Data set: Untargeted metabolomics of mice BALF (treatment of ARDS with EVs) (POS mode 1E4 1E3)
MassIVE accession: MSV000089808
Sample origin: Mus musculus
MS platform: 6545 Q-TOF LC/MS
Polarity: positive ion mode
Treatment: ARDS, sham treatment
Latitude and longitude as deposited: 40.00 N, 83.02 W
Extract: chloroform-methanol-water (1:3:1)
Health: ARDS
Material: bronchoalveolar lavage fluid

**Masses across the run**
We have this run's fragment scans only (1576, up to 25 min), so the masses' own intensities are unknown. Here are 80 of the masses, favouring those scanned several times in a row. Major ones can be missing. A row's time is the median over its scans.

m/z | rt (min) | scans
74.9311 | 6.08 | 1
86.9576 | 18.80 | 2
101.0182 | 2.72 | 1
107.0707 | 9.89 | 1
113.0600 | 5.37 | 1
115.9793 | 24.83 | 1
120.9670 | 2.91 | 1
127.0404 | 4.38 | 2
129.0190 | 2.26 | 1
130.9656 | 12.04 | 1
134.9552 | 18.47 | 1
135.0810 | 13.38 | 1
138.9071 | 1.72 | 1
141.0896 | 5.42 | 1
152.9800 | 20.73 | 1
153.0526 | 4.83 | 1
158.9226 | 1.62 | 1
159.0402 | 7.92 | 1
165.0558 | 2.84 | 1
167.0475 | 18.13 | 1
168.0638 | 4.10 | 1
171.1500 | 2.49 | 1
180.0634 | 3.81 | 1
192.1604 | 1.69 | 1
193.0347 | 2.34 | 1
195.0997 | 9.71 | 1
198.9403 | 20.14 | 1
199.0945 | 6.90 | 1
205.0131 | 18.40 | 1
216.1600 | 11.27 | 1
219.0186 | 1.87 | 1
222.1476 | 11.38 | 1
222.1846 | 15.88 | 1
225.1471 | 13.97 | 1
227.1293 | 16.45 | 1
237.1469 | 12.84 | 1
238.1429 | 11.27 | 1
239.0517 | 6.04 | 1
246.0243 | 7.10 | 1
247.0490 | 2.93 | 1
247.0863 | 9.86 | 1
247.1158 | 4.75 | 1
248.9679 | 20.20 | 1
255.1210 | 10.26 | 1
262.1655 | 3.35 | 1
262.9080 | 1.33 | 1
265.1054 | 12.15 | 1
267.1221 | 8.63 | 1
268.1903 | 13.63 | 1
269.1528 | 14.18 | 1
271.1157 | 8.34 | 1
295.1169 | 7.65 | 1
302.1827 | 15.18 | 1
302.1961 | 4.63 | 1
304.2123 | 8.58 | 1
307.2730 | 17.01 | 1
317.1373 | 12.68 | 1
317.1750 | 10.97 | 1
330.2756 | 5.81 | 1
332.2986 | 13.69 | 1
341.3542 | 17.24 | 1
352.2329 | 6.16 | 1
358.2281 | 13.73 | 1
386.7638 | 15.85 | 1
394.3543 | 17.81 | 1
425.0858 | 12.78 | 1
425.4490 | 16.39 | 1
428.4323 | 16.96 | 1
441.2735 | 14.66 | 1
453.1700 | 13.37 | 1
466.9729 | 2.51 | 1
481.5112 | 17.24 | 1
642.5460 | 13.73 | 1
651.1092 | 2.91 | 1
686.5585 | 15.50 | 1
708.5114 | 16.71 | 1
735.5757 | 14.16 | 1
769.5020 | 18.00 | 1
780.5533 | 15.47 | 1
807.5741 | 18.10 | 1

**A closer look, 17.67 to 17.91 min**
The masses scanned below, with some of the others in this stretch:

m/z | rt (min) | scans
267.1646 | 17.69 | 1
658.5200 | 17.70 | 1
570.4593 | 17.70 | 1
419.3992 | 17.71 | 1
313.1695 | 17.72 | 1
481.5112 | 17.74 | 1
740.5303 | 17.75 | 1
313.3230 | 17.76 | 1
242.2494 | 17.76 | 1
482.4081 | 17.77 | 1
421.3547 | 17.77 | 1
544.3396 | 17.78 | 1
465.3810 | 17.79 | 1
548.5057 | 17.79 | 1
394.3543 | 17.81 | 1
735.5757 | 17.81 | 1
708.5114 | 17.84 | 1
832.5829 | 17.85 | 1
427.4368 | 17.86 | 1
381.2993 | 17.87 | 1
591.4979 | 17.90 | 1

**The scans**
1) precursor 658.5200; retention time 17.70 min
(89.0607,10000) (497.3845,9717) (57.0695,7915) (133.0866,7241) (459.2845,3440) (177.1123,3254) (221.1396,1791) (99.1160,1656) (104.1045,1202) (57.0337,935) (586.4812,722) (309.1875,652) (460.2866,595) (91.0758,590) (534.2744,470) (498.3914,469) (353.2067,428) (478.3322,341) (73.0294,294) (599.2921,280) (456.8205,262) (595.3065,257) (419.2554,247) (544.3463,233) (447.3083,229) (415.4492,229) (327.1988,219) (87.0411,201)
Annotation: Unassigned.

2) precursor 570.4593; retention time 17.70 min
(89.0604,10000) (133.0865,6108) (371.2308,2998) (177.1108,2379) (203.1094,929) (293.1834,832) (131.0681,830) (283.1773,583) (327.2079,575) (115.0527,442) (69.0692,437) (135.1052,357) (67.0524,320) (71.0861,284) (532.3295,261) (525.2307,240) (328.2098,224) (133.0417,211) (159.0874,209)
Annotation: Ion formula probably C29H64NO9+. The call may need more than this one scan.
Ranked candidates for C29H60O9 [M+NH4]+:
- CCCCCCCCCCCCCOCCOCCOCCOCCOCCOCCOCCOCCO 15%
- not listed 85%
Peak formulas, by exact mass:
- m/z 69.0692 C5H9+
- m/z 89.0604 C4H9O2+
- m/z 133.0865 C6H13O3+

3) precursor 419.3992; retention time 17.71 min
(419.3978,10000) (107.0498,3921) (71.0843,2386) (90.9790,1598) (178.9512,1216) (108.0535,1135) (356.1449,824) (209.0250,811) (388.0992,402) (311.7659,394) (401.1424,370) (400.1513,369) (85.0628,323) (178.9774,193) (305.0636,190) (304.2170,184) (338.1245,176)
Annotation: Ion formula probably C25H52N2NaO+. This ion alone may not settle the call.

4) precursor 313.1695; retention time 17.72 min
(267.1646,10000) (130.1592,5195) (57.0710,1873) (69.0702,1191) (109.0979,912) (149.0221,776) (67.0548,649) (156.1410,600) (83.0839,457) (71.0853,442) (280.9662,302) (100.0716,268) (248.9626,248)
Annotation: Unknown.

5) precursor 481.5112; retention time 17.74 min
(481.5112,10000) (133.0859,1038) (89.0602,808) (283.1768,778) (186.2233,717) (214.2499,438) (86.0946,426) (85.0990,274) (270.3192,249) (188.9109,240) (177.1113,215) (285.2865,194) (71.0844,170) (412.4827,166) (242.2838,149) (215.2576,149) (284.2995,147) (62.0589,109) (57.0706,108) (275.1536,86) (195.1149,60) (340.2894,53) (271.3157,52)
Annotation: Unknown.

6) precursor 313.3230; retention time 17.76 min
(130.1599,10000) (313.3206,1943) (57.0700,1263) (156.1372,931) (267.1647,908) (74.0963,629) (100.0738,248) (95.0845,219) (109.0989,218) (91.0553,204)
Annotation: Likely formula C19H40N2O ([M+H]+, ion C19H41N2O+).
Ranked candidates for C19H40N2O [M+H]+:
- 1,1-dibutyl-3-decylurea, CCCCCCCCCCNC(=O)N(CCCC)CCCC 28%
- not listed 72%
Peak formulas, by exact mass:
- m/z 57.0700 C4H9+
- m/z 74.0963 C4H12N+
- m/z 130.1599 C8H20N+
- m/z 313.3206 C19H41N2O+ precursor

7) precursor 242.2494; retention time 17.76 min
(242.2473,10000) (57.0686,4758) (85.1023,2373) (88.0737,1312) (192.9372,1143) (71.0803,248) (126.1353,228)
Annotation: Ion formula probably C15H32NO+.

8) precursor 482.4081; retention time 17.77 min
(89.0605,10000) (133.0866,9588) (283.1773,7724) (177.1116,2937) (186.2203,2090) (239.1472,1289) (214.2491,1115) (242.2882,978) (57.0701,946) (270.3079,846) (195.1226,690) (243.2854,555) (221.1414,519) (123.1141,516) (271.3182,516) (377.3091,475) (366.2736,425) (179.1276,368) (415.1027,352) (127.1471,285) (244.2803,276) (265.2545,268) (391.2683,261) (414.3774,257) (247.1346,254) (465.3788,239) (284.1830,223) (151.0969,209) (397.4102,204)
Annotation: Likely formula C25H52O7 ([M+NH4]+, ion C25H56NO7+). Likely class: Organooxygen compounds. A better scan would help confirm this.
Ranked candidates for C25H52O7 [M+NH4]+:
- CCCCCCCCCCCCCOCCOCCOCCOCCOCCOCCO 22%
- CCCCCCCCCCCC(C)OCCOCCOCCOCCOCCOCCO (in silico) 6%
- not listed 72%
Peak formulas, by exact mass:
- m/z 57.0701 C4H9+
- m/z 195.1226 C8H19O5+

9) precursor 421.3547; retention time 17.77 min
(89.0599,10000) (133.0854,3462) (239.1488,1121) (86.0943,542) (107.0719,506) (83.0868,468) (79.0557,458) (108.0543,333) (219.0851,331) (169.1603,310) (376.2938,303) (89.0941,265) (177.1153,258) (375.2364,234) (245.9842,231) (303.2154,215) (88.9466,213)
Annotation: Likely formula C23H48O6 ([M+H]+, ion C23H49O6+). A better scan would help confirm this.
Peak formulas, by exact mass:
- m/z 239.1488 C10H23O6+

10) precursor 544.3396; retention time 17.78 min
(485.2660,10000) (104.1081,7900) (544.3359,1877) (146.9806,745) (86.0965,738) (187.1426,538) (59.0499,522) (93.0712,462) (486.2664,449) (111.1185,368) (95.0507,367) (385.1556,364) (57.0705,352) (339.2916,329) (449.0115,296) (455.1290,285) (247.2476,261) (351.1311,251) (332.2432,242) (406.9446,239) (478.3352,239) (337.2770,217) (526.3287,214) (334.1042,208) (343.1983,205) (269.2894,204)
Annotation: [M+Na]+ of LPC 18:1, C26H52NO7P. This ion alone may not settle the call.
Peak formulas, by exact mass:
- m/z 59.0499 C3H7O+
- m/z 86.0965 C5H12N+
- m/z 104.1081 C5H14NO+
- m/z 485.2660 C23H43NaO7P+ (C3H9N lost)
- m/z 544.3359 C26H52NNaO7P+ precursor

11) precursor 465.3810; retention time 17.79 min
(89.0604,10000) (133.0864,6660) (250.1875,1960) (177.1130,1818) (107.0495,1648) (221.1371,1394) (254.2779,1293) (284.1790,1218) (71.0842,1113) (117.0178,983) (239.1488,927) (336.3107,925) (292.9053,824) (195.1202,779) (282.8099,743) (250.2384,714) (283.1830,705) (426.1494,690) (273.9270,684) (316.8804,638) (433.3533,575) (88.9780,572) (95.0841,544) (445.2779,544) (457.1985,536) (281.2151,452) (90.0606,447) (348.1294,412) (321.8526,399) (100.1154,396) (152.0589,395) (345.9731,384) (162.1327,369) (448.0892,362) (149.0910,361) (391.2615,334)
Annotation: Elutes with scan 8, and together they fit one molecule, C25H52O7, as [M+NH4]+ there and [M+H]+ here. That would make the ion C25H53O7+.
Ranked candidates for C25H52O7 [M+H]+:
- CCCCCCCCCCCCCOCCOCCOCCOCCOCCOCCO 21%
- not listed 79%
Peak formulas, by exact mass:
- m/z 107.0495 C7H7O+
- m/z 117.0178 C4H5O4+
- m/z 239.1488 C10H23O6+
- m/z 433.3533 C24H49O6+ (CH4O lost)

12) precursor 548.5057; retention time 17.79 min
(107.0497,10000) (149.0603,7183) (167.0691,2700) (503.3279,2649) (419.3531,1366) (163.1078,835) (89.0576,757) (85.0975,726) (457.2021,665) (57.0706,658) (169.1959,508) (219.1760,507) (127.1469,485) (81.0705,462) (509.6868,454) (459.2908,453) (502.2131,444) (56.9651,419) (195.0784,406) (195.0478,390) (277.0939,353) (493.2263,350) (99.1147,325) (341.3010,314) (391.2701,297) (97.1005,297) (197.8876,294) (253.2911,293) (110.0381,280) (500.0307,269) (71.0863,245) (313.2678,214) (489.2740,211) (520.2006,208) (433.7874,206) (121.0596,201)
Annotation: [M+NH4]+ of C35H62O3; probably Irganox 1076, CCCCCCCCCCCCCCCCCCOC(=O)CCc1cc(C(C)(C)C)c(O)c(C(C)(C)C)c1 or a near isomer. Likely class: Fatty Acyls. A better scan would help confirm this.
Peak formulas, by exact mass:
- m/z 57.0706 C4H9+
- m/z 81.0705 C6H9+
- m/z 107.0497 C7H7O+
- m/z 149.0603 C9H9O2+
- m/z 169.1959 C12H25+
- m/z 419.3531 C27H47O3+

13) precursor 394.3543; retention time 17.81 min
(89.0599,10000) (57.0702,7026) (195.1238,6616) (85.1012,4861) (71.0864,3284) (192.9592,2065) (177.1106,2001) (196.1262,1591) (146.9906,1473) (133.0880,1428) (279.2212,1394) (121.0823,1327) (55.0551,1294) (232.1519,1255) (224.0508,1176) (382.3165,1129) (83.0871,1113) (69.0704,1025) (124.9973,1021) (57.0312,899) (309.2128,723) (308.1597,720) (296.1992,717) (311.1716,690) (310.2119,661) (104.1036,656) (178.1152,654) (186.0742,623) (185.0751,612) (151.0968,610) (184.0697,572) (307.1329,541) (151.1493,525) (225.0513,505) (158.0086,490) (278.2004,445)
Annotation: Likely formula C21H44O5 ([M+NH4]+, ion C21H48NO5+).
Ranked candidates for C21H44O5 [M+NH4]+:
- 2-[2-[2-(2-tridecoxyethoxy)ethoxy]ethoxy]ethanol, CCCCCCCCCCCCCOCCOCCOCCOCCO 38%
- 2-[2-[2-(2-tridecan-6-yloxyethoxy)ethoxy]ethoxy]ethanol, CCCCCCCC(CCCCC)OCCOCCOCCOCCO 8%
- 2-[2-[2-(2-tridecan-7-yloxyethoxy)ethoxy]ethoxy]ethanol, CCCCCCC(CCCCCC)OCCOCCOCCOCCO 5%
- 2-[2-[2-(2-tridecan-5-yloxyethoxy)ethoxy]ethoxy]ethanol, CCCCCCCCC(CCCC)OCCOCCOCCOCCO 5%
- not listed 44%
Peak formulas, by exact mass:
- m/z 55.0551 C4H7+
- m/z 57.0702 C4H9+
- m/z 69.0704 C5H9+
- m/z 71.0864 C5H11+
- m/z 85.1012 C6H13+
- m/z 151.0968 C6H15O4+
- m/z 151.1493 C11H19+
- m/z 195.1238 C8H19O5+

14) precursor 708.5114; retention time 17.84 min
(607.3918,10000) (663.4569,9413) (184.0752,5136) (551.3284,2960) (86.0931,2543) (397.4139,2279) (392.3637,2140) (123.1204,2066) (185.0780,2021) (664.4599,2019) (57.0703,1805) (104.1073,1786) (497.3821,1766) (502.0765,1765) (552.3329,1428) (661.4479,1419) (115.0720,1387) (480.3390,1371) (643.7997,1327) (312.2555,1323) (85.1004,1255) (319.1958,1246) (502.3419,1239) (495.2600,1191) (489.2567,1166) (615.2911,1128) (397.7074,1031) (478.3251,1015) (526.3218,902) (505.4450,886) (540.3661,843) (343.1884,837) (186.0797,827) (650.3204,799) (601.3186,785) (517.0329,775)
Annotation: Not annotated.

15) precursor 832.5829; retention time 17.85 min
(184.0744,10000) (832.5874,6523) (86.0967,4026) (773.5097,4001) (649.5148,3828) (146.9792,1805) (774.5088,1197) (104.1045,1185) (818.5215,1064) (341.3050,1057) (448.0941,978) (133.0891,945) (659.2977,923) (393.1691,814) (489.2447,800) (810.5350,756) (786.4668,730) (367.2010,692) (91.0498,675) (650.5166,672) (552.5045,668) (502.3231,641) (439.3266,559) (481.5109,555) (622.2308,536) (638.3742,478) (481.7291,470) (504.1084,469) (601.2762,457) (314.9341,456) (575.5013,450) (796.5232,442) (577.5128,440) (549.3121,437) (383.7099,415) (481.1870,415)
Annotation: Losses from the precursor: C3H9N to 773.5097.

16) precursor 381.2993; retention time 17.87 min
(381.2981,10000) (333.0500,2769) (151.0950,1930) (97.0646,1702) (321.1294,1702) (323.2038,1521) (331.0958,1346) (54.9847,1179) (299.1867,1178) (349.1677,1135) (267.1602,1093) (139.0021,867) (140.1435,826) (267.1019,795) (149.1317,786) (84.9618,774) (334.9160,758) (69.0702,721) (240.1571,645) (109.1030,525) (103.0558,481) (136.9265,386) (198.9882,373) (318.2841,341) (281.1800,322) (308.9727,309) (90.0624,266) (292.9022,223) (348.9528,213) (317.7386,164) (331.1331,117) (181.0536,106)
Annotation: Composition C21H42NaO4+; not identified further. This ion alone may not settle the call.

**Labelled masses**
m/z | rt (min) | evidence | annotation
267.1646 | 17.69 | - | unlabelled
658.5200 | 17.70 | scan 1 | unlabelled
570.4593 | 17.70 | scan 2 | tentatively C29H64NO9+
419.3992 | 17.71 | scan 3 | tentatively C25H52N2NaO+
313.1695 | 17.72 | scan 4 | unlabelled
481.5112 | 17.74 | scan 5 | unlabelled
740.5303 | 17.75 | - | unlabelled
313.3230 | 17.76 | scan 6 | probably C19H40N2O [M+H]+
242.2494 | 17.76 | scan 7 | tentatively C15H32NO+
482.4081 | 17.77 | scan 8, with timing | probably [M+NH4]+ of the molecule that gives 465.3810 (C25H52O7)
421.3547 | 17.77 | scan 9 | probably C23H48O6 [M+H]+
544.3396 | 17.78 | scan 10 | likely LPC 18:1, C26H52NO7P [M+Na]+
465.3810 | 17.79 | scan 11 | probably C25H52O7 [M+H]+
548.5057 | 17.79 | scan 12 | likely Irganox 1076 or an isomer, C35H62O3 [M+NH4]+, usually a lab contaminant
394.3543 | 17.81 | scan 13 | probably C21H44O5 [M+NH4]+
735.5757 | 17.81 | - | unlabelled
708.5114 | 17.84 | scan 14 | unlabelled
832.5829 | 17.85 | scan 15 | unlabelled
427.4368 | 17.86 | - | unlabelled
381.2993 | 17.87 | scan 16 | probably C21H42NaO4+
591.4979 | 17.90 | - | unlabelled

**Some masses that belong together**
- At 17.79 min, 2 masses probably come from one molecule, C25H52O7: 465.3810 [M+H]+ and 482.4081 [M+NH4]+.